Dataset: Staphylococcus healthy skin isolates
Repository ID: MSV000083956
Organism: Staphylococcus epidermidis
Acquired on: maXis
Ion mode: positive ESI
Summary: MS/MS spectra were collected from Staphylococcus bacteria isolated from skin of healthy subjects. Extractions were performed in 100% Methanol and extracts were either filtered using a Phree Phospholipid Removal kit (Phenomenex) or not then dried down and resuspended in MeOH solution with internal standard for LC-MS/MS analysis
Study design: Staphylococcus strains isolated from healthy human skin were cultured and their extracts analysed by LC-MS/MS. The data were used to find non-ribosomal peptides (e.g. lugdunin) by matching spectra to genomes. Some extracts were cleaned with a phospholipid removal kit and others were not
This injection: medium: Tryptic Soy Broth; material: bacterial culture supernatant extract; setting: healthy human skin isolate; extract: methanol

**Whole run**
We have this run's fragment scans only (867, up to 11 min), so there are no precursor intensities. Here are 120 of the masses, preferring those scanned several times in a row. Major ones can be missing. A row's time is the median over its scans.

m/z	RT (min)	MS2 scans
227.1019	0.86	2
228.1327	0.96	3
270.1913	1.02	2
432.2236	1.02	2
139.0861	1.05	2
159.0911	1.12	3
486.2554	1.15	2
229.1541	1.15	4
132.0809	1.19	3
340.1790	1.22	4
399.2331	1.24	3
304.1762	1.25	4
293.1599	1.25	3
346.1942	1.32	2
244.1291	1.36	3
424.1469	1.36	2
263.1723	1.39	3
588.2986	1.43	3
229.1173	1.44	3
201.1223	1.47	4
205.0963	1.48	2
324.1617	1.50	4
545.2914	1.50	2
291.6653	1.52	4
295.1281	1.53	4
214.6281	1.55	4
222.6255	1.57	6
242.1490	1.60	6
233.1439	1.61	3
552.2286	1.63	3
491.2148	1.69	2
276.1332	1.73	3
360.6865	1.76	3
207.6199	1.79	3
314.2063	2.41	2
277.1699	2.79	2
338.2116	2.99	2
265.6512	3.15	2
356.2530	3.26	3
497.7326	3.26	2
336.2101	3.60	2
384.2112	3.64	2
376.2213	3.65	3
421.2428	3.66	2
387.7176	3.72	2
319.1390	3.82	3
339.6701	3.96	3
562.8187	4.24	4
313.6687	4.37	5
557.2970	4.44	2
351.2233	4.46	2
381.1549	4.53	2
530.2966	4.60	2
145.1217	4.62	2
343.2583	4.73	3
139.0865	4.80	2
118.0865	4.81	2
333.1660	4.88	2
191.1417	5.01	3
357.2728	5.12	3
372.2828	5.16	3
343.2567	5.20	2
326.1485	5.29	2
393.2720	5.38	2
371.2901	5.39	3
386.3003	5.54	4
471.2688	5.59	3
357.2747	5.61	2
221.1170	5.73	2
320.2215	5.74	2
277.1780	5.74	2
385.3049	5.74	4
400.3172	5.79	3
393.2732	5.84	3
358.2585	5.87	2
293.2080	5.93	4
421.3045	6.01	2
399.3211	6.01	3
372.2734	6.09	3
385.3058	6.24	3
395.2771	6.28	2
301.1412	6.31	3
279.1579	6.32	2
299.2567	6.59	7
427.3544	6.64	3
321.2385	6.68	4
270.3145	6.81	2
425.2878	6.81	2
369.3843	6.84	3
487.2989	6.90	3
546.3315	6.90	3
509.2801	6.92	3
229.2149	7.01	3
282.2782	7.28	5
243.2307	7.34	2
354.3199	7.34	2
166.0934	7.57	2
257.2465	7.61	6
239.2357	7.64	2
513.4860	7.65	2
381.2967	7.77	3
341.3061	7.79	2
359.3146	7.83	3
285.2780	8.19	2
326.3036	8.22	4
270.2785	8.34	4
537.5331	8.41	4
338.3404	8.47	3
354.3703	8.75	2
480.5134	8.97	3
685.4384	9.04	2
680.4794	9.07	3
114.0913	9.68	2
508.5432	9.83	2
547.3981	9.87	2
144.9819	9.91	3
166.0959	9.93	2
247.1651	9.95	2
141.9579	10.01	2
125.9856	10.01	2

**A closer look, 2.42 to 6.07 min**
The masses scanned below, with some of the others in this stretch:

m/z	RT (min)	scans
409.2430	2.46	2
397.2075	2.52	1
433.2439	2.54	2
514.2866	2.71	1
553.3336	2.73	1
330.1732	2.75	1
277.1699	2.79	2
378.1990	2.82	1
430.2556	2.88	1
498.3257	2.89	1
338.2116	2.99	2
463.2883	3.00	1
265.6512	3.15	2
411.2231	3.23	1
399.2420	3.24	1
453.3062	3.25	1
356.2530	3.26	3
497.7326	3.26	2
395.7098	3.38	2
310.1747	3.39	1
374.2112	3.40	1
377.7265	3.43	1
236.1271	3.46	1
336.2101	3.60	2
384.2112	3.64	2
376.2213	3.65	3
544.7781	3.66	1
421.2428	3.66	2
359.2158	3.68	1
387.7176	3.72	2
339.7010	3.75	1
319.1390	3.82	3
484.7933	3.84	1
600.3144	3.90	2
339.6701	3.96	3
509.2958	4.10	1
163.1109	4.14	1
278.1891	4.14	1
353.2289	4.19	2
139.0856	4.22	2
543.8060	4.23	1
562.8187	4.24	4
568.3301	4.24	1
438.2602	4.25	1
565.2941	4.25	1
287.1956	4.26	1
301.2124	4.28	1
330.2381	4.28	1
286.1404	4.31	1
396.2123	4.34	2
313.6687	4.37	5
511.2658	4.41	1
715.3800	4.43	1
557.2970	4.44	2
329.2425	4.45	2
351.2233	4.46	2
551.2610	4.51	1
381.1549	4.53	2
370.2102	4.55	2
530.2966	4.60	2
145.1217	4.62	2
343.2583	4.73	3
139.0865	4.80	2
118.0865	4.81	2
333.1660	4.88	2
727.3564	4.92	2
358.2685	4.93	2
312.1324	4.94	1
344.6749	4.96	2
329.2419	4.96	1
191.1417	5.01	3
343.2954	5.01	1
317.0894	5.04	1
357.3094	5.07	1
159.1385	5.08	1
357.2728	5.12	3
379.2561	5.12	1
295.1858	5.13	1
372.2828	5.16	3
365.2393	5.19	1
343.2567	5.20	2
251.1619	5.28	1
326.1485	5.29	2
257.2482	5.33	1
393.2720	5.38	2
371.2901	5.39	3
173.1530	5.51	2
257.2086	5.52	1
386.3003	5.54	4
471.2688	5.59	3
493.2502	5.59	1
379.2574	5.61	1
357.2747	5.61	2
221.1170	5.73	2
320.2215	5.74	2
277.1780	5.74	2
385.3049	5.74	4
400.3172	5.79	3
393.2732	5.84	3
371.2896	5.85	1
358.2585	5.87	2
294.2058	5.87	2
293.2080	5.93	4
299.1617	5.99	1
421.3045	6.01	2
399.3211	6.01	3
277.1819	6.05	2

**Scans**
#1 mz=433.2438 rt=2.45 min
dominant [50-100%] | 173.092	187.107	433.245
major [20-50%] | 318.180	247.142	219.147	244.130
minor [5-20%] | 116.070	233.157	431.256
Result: [M+H]+ of C22H32N4O5; a weak lead is CC(NC(=O)C(NC(=O)C(N)Cc1ccccc1)C(C)C)C(=O)N1CCCC1C(=O)O or something close to it.
Peak formulas, by exact mass:
- 116.070 = C5H10NO2+
- 173.092 = C7H13N2O3+
- 187.107 = C8H15N2O3+
- 318.180 = C17H24N3O3+ loss of C5H9NO2
- 433.245 = C22H33N4O5+ precursor
Structure candidates for C22H32N4O5 [M+H]+, most likely first:
- CC(NC(=O)C(NC(=O)C(N)Cc1ccccc1)C(C)C)C(=O)N1CCCC1C(=O)O 0.38
- none of these 0.62

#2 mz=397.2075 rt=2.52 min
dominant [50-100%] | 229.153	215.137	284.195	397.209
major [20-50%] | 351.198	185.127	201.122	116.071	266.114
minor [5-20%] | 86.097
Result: C18H29N4O6+; most likely C18H28N4O6 as [M+H]+. No structure assigned. This scan alone may not settle the call.
Peak formulas, by exact mass:
- 86.097 = C5H12N+
- 116.071 = C5H10NO2+
- 185.127 = C9H17N2O2+
- 201.122 = C9H17N2O3+ loss of C9H12N2O3
- 215.137 = C10H19N2O3+ loss of C8H10N2O3
- 229.153 = C11H21N2O3+ loss of C7H8N2O3
- 266.114 = C12H16N3O4+ loss of C6H13NO2
- 284.195 = C14H26N3O3+ loss of C4H3NO3
- 351.198 = C17H27N4O4+ loss of CH2O2
- 397.209 = C18H29N4O6+ precursor

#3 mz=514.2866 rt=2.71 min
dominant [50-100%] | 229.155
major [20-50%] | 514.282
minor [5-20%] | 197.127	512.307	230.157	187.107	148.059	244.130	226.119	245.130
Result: C23H40N5O8+; most likely C23H39N5O8 as [M+H]+. No structure assigned. This scan alone may not settle the call.
Peak formulas, by exact mass:
- 187.107 = C8H15N2O3+
- 226.119 = C10H16N3O3+
- 229.155 = C11H21N2O3+
- 514.282 = C23H40N5O8+ precursor

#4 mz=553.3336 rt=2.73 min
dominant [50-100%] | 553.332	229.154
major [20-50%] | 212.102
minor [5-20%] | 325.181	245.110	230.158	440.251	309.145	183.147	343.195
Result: C26H45N6O7+; most likely C26H44N6O7 as [M+H]+. No structure assigned. Class: Peptidomimetics.
Peak formulas, by exact mass:
- 212.102 = C9H14N3O3+
- 229.154 = C11H21N2O3+
- 309.145 = C15H21N2O5+
- 325.181 = C10H25N6O6+
- 553.332 = C26H45N6O7+ precursor

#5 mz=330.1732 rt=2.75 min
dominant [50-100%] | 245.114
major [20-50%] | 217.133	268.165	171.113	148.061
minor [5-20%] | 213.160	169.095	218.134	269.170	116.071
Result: By mass alone: 116.071 C5H10NO2+.

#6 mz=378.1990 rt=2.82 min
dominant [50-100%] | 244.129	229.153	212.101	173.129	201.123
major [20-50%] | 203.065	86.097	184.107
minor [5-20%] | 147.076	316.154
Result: By mass alone: 86.097 C5H12N+. Often a marker: 86.097 (leucine or isoleucine immonium); isomers are possible.

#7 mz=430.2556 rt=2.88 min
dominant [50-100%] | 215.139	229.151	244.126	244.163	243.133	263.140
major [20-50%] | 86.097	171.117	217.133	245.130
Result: By mass alone: 86.097 C5H12N+. Often a marker: 86.097 (leucine or isoleucine immonium); isomers are possible.

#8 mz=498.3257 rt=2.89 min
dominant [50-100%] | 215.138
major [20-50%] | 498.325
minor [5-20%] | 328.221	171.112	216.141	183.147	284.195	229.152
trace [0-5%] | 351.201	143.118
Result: C24H44N5O6+; most likely C24H43N5O6 as [M+H]+. No structure assigned.
Peak formulas, by exact mass:
- 171.112 = C8H15N2O2+
- 215.138 = C10H19N2O3+
- 229.152 = C11H21N2O3+
- 498.325 = C24H44N5O6+ precursor

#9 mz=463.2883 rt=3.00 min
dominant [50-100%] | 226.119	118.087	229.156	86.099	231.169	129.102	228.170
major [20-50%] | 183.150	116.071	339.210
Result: Tentative composition C22H40N4NaO5+. This ion alone may not settle the call.
Peak formulas, by exact mass:
- 116.071 = C5H10NO2+
- 118.087 = C5H12NO2+
- 129.102 = C6H13N2O+
- 183.150 = C10H19N2O+

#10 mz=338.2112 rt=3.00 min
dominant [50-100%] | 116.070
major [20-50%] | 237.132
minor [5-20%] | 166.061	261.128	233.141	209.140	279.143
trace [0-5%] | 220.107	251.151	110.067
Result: Formula candidates: C19H32NO2S+ 0.08. By mass alone: 116.070 C5H10NO2+.

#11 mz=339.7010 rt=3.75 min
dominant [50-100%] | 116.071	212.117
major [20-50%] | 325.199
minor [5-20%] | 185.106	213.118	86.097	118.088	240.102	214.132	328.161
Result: By mass alone: 116.071 C5H10NO2+, 86.097 C5H12N+.

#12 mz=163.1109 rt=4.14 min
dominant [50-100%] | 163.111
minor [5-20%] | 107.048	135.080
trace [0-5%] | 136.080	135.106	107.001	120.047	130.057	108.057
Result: Composition C11H15O+; not identified further.
Peak formulas, by exact mass:
- 107.048 = C7H7O+ loss of C4H8
- 135.080 = C9H11O+ loss of C2H4
- 163.111 = C11H15O+ precursor
Structure candidates for C11H16O2 [M+H-H2O]+, most likely first:
- 1-(4-ethoxyphenyl)propan-1-ol, CCOc1ccc(C(O)CC)cc1 0.18
- none of these 0.82

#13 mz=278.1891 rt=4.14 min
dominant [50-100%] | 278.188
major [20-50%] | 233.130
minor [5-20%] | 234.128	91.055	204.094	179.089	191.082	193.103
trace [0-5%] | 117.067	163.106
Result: Composition C20H24N+; not identified further.
Peak formulas, by exact mass:
- 91.055 = C7H7+ loss of C13H17N
- 193.103 = C15H13+ loss of C5H11N
- 233.130 = C18H17+ loss of C2H7N
- 234.128 = C17H16N+ loss of C3H8
- 278.188 = C20H24N+ precursor

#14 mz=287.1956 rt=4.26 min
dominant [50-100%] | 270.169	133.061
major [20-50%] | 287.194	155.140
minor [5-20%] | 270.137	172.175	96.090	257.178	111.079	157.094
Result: Tentative composition C14H27N2O4+.
Peak formulas, by exact mass:
- 111.079 = C7H11O+ loss of C7H16N2O3
- 133.061 = C4H9N2O3+ loss of C10H18O
- 270.169 = C14H24NO4+ loss of NH3
- 287.194 = C14H27N2O4+ precursor

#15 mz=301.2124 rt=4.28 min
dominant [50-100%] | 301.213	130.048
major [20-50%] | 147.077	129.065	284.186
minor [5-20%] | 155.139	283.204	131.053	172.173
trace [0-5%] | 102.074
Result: C15H29N2O4+; most likely C15H28N2O4 as [M+H]+. No structure assigned.
Peak formulas, by exact mass:
- 129.065 = C5H9N2O2+ loss of C10H20O2
- 130.048 = C5H8NO3+ loss of C10H21NO
- 147.077 = C5H11N2O3+ loss of C10H18O
- 283.204 = C15H27N2O3+ loss of H2O
- 284.186 = C15H26NO4+ loss of NH3
- 301.213 = C15H29N2O4+ precursor

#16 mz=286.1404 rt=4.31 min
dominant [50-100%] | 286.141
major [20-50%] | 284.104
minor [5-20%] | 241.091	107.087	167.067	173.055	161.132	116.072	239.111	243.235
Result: Tentative composition C12H20N3O5+. This scan alone may not settle the call.

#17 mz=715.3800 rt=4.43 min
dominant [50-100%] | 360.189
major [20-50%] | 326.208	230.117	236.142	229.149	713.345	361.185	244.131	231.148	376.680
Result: Formula candidates: C38H55N2O11+ 0.11.

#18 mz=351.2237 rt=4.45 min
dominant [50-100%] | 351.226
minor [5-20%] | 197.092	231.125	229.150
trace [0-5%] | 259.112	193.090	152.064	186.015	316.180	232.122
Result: C17H32N2NaO4+; most likely C17H32N2O4 as [M+Na]+. No structure assigned. Class: Carboxylic acids and derivatives. This ion alone may not settle the call.
Peak formulas, by exact mass:
- 197.092 = C9H13N2O3+
- 229.150 = C9H22N2NaO3+ loss of C8H10O
- 351.226 = C17H32N2NaO4+ precursor

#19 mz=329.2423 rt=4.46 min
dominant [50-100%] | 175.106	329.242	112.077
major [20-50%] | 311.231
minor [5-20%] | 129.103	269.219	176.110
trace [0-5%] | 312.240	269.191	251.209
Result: Comes out with scan 18, and together they fit one molecule, C17H32N2O4, as [M+Na]+ there and [M+H]+ here. So this ion is probably C17H33N2O4+.
Peak formulas, by exact mass:
- 112.077 = C6H10NO+
- 129.103 = C6H13N2O+
- 175.106 = C7H15N2O3+ loss of C10H18O
- 269.219 = C15H29N2O2+ loss of C2H4O2
- 311.231 = C17H31N2O3+ loss of H2O
- 329.242 = C17H33N2O4+ precursor
Structure candidates for C17H32N2O4 [M+H]+, most likely first:
- CCCCCCCCCC(=O)NC(CCCNC(C)=O)C(=O)O (in silico) 0.13
- CCCCCCCCCC(=O)NCCCC(NC(C)=O)C(=O)O (in silico) 0.10
- none of these 0.77

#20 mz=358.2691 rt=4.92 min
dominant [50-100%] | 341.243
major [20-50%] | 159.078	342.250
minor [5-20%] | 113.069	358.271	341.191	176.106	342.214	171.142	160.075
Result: C18H36N3O4+; most likely C18H35N3O4 as [M+H]+. No structure assigned.
Peak formulas, by exact mass:
- 113.069 = C5H9N2O+
- 159.078 = C6H11N2O3+ loss of C12H25NO
- 160.075 = C10H10NO+
- 176.106 = C11H14NO+
- 341.243 = C18H33N2O4+ loss of NH3
- 358.271 = C18H36N3O4+ precursor

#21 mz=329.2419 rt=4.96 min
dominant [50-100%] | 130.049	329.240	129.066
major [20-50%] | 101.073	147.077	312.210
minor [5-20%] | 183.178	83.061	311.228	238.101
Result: C17H33N2O4+; most likely C17H32N2O4 as [M+H]+. No structure assigned.
Peak formulas, by exact mass:
- 83.061 = C4H7N2+
- 129.066 = C5H9N2O2+
- 130.049 = C5H8NO3+ loss of C12H25NO
- 147.077 = C5H11N2O3+ loss of C12H22O
- 329.240 = C17H33N2O4+ precursor

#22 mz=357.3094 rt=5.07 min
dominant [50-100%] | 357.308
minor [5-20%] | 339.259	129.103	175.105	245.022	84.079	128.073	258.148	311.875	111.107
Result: By mass alone: 84.079 C5H10N+. Often a marker: 84.079 (lysine or pipecolate immonium); isomers are possible.

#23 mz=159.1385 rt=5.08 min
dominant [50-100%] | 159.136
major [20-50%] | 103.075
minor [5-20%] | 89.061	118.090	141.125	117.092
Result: C9H19O2+; most likely C9H18O2 as [M+H]+. No structure assigned.
Peak formulas, by exact mass:
- 103.075 = C5H11O2+ loss of C4H8
- 117.092 = C6H13O2+ loss of C3H6

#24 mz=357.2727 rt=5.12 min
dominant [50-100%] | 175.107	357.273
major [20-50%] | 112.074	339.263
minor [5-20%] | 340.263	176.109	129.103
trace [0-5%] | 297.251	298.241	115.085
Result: C19H37N2O4+; most likely C19H36N2O4 as [M+H]+. No structure assigned. Class: Carboxylic acids and derivatives.
Peak formulas, by exact mass:
- 112.074 = C6H10NO+
- 129.103 = C6H13N2O+
- 175.107 = C7H15N2O3+ loss of C12H22O
- 297.251 = C17H33N2O2+ loss of C2H4O2
- 339.263 = C19H35N2O3+ loss of H2O
- 357.273 = C19H37N2O4+ precursor
Structure candidates for C19H36N2O4 [M+H]+, most likely first:
- CCCCCCCCCCCC(=O)NC(CCCNC(C)=O)C(=O)O (in silico) 0.09
- CCCCCCCCCCCC(=O)NCCCC(NC(C)=O)C(=O)O (in silico) 0.09
- none of these 0.82

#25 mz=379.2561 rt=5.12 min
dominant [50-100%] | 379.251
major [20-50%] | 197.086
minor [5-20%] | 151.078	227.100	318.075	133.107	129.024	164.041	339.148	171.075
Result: Appears at about the same time as scan 24, and the two masses fit one molecule, C19H36N2O4, as [M+H]+ there and [M+Na]+ here. That would make the ion C19H36N2NaO4+.

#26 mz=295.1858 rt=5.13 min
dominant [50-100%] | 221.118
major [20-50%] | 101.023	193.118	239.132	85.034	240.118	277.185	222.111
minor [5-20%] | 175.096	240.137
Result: Composition C17H27O4+; not identified further. This scan alone may not settle the call.

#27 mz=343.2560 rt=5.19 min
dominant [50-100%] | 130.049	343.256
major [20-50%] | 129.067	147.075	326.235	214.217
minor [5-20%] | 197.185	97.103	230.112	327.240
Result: C18H35N2O4+; most likely C18H34N2O4 as [M+H]+. No structure assigned. Class: Carboxylic acids and derivatives.
Peak formulas, by exact mass:
- 129.067 = C5H9N2O2+
- 130.049 = C5H8NO3+
- 147.075 = C5H11N2O3+ loss of C13H24O
- 214.217 = C13H28NO+ loss of C5H7NO3
- 326.235 = C18H32NO4+ loss of NH3
- 343.256 = C18H35N2O4+ precursor

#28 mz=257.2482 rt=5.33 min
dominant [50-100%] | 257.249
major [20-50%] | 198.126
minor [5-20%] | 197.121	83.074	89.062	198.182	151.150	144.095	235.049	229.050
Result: Tentative composition C16H33O2+. This scan alone may not settle the call.

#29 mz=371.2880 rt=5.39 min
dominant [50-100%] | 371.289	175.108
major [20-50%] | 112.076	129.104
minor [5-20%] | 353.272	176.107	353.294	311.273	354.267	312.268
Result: C20H39N2O4+; most likely C20H38N2O4 as [M+H]+. No structure assigned. Class: Carboxylic acids and derivatives.
Peak formulas, by exact mass:
- 112.076 = C6H10NO+
- 129.104 = C6H13N2O+
- 175.108 = C7H15N2O3+ loss of C13H24O
- 176.107 = C11H14NO+
- 354.267 = C20H36NO4+ loss of NH3
- 371.289 = C20H39N2O4+ precursor
Structure candidates for C20H38N2O4 [M+H]+, most likely first:
- CCCCCCCCCCCCC(=O)NC(CCCNC(C)=O)C(=O)O (in silico) 0.15
- CCCCCCCCCCCCC(=O)NCCCC(NC(C)=O)C(=O)O (in silico) 0.07
- none of these 0.78

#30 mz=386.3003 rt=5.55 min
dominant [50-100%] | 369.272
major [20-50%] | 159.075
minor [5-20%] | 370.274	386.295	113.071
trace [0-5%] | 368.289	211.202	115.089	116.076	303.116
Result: [M+H]+ of C20H39N3O4; a weak lead is Citrulline-C14:0, CCCCCCCCCCCCCC(=O)NC(CCCNC(N)=O)C(=O)O or something close to it. The candidate was generated in silico. Class: Carboxylic acids and derivatives.
Peak formulas, by exact mass:
- 113.071 = C5H9N2O+
- 159.075 = C6H11N2O3+
- 369.272 = C20H37N2O4+ loss of NH3

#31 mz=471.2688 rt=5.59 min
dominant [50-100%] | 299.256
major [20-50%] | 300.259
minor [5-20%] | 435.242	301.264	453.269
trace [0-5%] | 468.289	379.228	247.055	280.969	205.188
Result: Probably LPG 15:0, C21H43O9P, as [M+H]+.
Peak formulas, by exact mass:
- 299.256 = C18H35O3+ loss of C3H9O6P

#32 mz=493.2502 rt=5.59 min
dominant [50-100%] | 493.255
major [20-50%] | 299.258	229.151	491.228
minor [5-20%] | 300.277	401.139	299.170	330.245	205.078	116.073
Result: Appears at about the same time as scan 31, and the two masses fit one molecule, C21H43O9P, as [M+H]+ there and [M+Na]+ here. The ion is then C21H43NaO9P+.

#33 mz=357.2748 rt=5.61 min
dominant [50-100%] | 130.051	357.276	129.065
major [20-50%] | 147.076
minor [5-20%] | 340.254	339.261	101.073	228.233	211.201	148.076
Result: [M+H]+ of C19H36N2O4; a weak lead is Gln-C14:0, CCCCCCCCCCCCCC(=O)NC(CCC(N)=O)C(=O)O or something close to it. Class: Carboxylic acids and derivatives.
Peak formulas, by exact mass:
- 129.065 = C5H9N2O2+
- 130.051 = C5H8NO3+
- 147.076 = C5H11N2O3+
- 148.076 = C9H10NO+
- 228.233 = C14H30NO+ loss of C5H7NO3
- 339.261 = C19H35N2O3+ loss of H2O
- 357.276 = C19H37N2O4+ precursor

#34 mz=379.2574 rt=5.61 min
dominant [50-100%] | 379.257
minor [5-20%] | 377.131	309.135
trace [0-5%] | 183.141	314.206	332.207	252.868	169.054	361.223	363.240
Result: Appears at about the same time as scan 33, and together they fit one molecule, C19H36N2O4, as [M+H]+ there and [M+Na]+ here. That would make the ion C19H36N2NaO4+.

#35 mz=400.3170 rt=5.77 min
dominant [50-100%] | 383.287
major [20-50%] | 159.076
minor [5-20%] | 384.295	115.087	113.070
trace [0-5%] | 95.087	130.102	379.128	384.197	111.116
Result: C21H42N3O4+; most likely C21H41N3O4 as [M+H]+. No structure assigned. Class: Carboxylic acids and derivatives.
Peak formulas, by exact mass:
- 113.070 = C5H9N2O+
- 115.087 = C5H11N2O+
- 159.076 = C6H11N2O3+
- 383.287 = C21H39N2O4+ loss of NH3
Structure candidates for C21H41N3O4 [M+H]+, most likely first:
- Citrulline-C15:0, CCCCCCCCCCCCCCC(=O)NC(CCCNC(N)=O)C(=O)O (in silico) 0.09
- none of these 0.91

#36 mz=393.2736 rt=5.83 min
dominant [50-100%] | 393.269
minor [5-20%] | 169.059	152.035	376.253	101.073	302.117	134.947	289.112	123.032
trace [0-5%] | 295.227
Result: Composition C20H38N2NaO4+; not identified further. This ion alone may not settle the call.
Peak formulas, by exact mass:
- 101.073 = C4H9N2O+
- 152.035 = C7H6NO3+
- 393.269 = C20H38N2NaO4+ precursor

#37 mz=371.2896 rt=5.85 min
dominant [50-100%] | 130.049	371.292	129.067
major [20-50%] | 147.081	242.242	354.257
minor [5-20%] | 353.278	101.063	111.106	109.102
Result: C20H39N2O4+; most likely C20H38N2O4 as [M+H]+. No structure assigned.
Peak formulas, by exact mass:
- 109.102 = C8H13+
- 129.067 = C5H9N2O2+
- 130.049 = C5H8NO3+
- 147.081 = C10H11O+
- 353.278 = C20H37N2O3+ loss of H2O
- 371.292 = C20H39N2O4+ precursor
Structure candidates for C20H38N2O4 [M+H]+, most likely first:
- 5-amino-5-oxo-2-(pentadecanoylamino)pentanoic acid, CCCCCCCCCCCCCCC(=O)NC(CCC(N)=O)C(=O)O (in silico) 0.12
- none of these 0.88

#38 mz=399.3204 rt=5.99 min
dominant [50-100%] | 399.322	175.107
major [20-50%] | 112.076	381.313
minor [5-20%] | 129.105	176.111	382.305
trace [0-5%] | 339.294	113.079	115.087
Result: C22H43N2O4+; most likely C22H42N2O4 as [M+H]+. No structure assigned.
Peak formulas, by exact mass:
- 112.076 = C6H10NO+
- 115.087 = C5H11N2O+
- 175.107 = C7H15N2O3+
- 381.313 = C22H41N2O3+ loss of H2O
- 399.322 = C22H43N2O4+ precursor
Structure candidates for C22H42N2O4 [M+H]+, most likely first:
- CCCCCCCCCCCCCCC(=O)NC(CCCNC(C)=O)C(=O)O (in silico) 0.15
- CCCCCCCCCCCCCCC(=O)NCCCC(NC(C)=O)C(=O)O (in silico) 0.05
- none of these 0.80

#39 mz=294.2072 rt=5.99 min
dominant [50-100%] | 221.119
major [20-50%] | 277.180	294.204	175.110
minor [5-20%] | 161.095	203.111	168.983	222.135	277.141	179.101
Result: Composition C17H28NO3+; not identified further.
Peak formulas, by exact mass:
- 161.095 = C11H13O+ loss of C6H15NO2
- 175.110 = C12H15O+ loss of C5H13NO2
- 221.119 = C13H17O3+ loss of C4H11N
- 277.180 = C17H25O3+ loss of NH3
- 294.204 = C17H28NO3+ precursor

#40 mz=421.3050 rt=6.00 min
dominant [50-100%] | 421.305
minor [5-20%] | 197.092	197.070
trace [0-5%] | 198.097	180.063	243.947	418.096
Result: Comes out with scan 38, and together they fit one molecule, C22H42N2O4, as [M+H]+ there and [M+Na]+ here. So this ion is probably C22H42N2NaO4+.
Peak formulas, by exact mass:
- 180.063 = C7H11NNaO3+
- 421.305 = C22H42N2NaO4+ precursor

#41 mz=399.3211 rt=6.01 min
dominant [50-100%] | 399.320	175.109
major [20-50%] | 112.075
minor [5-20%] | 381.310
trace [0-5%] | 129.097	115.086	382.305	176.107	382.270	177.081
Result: C22H43N2O4+; most likely C22H42N2O4 as [M+H]+. No structure assigned.
Peak formulas, by exact mass:
- 112.075 = C6H10NO+
- 115.086 = C5H11N2O+
- 175.109 = C7H15N2O3+
- 176.107 = C11H14NO+
- 381.310 = C22H41N2O3+ loss of H2O
- 399.320 = C22H43N2O4+ precursor
Structure candidates for C22H42N2O4 [M+H]+, most likely first:
- CCCCCCCCCCCCCCC(=O)NC(CCCNC(C)=O)C(=O)O (in silico) 0.15
- CCCCCCCCCCCCCCC(=O)NCCCC(NC(C)=O)C(=O)O (in silico) 0.05
- none of these 0.80

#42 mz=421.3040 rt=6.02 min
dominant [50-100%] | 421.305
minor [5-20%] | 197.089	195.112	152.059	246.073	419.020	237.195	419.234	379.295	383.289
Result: Comes out with scan 38, and the two masses fit one molecule, C22H42N2O4, as [M+H]+ there and [M+Na]+ here. So this ion is probably C22H42N2NaO4+.
Peak formulas, by exact mass:
- 197.089 = C7H14N2NaO3+
- 421.305 = C22H42N2NaO4+ precursor

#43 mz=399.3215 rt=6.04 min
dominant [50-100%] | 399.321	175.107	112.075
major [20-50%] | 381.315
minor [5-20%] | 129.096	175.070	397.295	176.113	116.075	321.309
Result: C22H43N2O4+; most likely C22H42N2O4 as [M+H]+. No structure assigned.
Peak formulas, by exact mass:
- 112.075 = C6H10NO+
- 175.070 = C6H11N2O4+
- 175.107 = C7H15N2O3+
- 381.315 = C22H41N2O3+ loss of H2O
- 399.321 = C22H43N2O4+ precursor
Structure candidates for C22H42N2O4 [M+H]+, most likely first:
- CCCCCCCCCCCCCCC(=O)NC(CCCNC(C)=O)C(=O)O (in silico) 0.15
- CCCCCCCCCCCCCCC(=O)NCCCC(NC(C)=O)C(=O)O (in silico) 0.05
- none of these 0.80

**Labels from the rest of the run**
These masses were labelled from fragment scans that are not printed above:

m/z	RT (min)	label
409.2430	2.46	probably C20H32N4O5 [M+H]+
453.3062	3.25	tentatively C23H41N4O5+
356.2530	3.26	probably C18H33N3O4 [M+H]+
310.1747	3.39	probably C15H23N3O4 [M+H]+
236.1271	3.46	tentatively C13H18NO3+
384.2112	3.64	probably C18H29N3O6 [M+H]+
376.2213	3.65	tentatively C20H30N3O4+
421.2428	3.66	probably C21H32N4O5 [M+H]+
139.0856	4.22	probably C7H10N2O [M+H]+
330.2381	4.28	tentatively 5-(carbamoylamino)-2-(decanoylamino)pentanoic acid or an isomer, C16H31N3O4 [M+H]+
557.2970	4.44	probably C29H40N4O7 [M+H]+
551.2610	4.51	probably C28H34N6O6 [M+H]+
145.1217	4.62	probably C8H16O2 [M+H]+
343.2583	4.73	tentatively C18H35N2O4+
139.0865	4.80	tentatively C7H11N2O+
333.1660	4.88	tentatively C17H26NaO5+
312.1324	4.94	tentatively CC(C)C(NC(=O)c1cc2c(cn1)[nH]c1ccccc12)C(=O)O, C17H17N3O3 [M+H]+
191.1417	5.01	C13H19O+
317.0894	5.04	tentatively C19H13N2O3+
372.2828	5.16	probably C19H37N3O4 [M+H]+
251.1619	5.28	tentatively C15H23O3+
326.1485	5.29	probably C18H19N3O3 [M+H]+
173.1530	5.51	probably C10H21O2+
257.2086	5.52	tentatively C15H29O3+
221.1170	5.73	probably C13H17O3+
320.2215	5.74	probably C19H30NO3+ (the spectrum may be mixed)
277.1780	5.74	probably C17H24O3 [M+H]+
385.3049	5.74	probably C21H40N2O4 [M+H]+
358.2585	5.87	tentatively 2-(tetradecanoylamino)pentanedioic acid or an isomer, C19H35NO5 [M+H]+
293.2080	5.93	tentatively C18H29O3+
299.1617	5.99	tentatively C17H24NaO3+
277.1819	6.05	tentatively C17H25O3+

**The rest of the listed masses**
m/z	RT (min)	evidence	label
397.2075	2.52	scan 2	probably C18H28N4O6 [M+H]+
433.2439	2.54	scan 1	tentatively CC(NC(=O)C(NC(=O)C(N)Cc1ccccc1)C(C)C)C(=O)N1CCCC1C(=O)O or an isomer, C22H32N4O5 [M+H]+
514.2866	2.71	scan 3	probably C23H39N5O8 [M+H]+
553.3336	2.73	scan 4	probably C26H44N6O7 [M+H]+
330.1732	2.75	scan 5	unlabelled
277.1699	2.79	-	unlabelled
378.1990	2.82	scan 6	unlabelled
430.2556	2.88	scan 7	unlabelled
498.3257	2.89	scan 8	probably C24H43N5O6 [M+H]+
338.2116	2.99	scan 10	unlabelled
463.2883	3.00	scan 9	tentatively C22H40N4NaO5+
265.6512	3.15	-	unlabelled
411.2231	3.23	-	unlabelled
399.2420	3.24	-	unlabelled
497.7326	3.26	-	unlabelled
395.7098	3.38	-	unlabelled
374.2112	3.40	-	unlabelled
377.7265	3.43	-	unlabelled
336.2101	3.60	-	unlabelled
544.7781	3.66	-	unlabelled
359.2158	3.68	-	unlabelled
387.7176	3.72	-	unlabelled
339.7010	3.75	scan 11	unlabelled
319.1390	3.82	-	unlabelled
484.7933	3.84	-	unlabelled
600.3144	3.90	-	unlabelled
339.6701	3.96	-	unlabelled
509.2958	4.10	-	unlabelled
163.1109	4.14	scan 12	C11H15O+
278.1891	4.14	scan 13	C20H24N+
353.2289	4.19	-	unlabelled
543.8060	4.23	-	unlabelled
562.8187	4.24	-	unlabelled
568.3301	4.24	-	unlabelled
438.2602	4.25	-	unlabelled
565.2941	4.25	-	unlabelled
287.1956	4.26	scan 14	tentatively C14H27N2O4+
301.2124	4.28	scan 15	probably C15H28N2O4 [M+H]+
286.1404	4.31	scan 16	tentatively C12H20N3O5+
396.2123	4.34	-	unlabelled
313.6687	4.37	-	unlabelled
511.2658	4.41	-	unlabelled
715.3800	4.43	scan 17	unlabelled
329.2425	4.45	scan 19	probably C17H32N2O4 [M+H]+
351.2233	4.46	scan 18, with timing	probably [M+Na]+ of the molecule that gives 329.2425 (C17H32N2O4)
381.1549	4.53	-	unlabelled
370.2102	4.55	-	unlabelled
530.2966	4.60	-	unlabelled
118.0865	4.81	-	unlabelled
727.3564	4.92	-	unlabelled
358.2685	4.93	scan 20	probably C18H35N3O4 [M+H]+
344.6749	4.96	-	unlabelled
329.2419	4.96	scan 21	probably C17H32N2O4 [M+H]+
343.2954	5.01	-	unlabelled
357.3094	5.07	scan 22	unlabelled
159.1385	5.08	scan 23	probably C9H18O2 [M+H]+
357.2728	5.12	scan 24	probably C19H36N2O4 [M+H]+
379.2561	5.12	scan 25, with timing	probably [M+Na]+ of the molecule that gives 357.2728 (C19H36N2O4)
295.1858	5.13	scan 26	probably C17H27O4+
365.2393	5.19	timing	probably [M+Na]+ of the molecule that gives 343.2567 (C18H34N2O4)
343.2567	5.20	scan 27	probably C18H34N2O4 [M+H]+
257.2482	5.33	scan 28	tentatively C16H33O2+
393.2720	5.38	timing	probably [M+Na]+ of the molecule that gives 371.2901 (C20H38N2O4)
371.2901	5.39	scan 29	probably C20H38N2O4 [M+H]+
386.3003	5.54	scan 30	tentatively Citrulline-C14:0 or an isomer, C20H39N3O4 [M+H]+
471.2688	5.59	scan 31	likely LPG 15:0, C21H43O9P [M+H]+
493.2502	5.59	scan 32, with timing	probably [M+Na]+ of the molecule that gives 471.2688 (likely LPG 15:0)
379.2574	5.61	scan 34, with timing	probably [M+Na]+ of the molecule that gives 357.2747 (tentatively Gln-C14:0 or an isomer)
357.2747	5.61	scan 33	tentatively Gln-C14:0 or an isomer, C19H36N2O4 [M+H]+
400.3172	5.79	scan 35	probably C21H41N3O4 [M+H]+
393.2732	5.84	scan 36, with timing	probably [M+Na]+ of the molecule that gives 371.2896 (C20H38N2O4)
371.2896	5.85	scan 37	probably C20H38N2O4 [M+H]+
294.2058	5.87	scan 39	C17H28NO3+
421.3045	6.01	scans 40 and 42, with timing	probably [M+Na]+ of the molecule that gives 399.3211 (C22H42N2O4)
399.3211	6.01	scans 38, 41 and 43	probably C22H42N2O4 [M+H]+

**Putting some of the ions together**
- At 4.45 min, 2 masses probably come from one molecule, C17H32N2O4: 329.2425 [M+H]+ and 351.2233 [M+Na]+.
- At 5.12 min, 2 masses probably come from one molecule, C19H36N2O4: 357.2728 [M+H]+ and 379.2561 [M+Na]+.
- At 5.20 min, 2 masses probably come from one molecule, C18H34N2O4: 343.2567 [M+H]+ and 365.2393 [M+Na]+.
- At 5.39 min, 2 masses probably come from one molecule, C20H38N2O4: 371.2901 [M+H]+ and 393.2720 [M+Na]+.
- At 5.59 min, 2 masses probably come from one molecule, likely LPG 15:0 (C21H43O9P): 471.2688 [M+H]+ and 493.2502 [M+Na]+.
- At 5.61 min, 2 masses probably come from one molecule, tentatively Gln-C14:0 or an isomer (C19H36N2O4): 357.2747 [M+H]+ and 379.2574 [M+Na]+.
- At 5.85 min, 2 masses probably come from one molecule, C20H38N2O4: 371.2896 [M+H]+ and 393.2732 [M+Na]+.
- At 6.01 min, 2 masses probably come from one molecule, C22H42N2O4: 399.3211 [M+H]+ and 421.3045 [M+Na]+.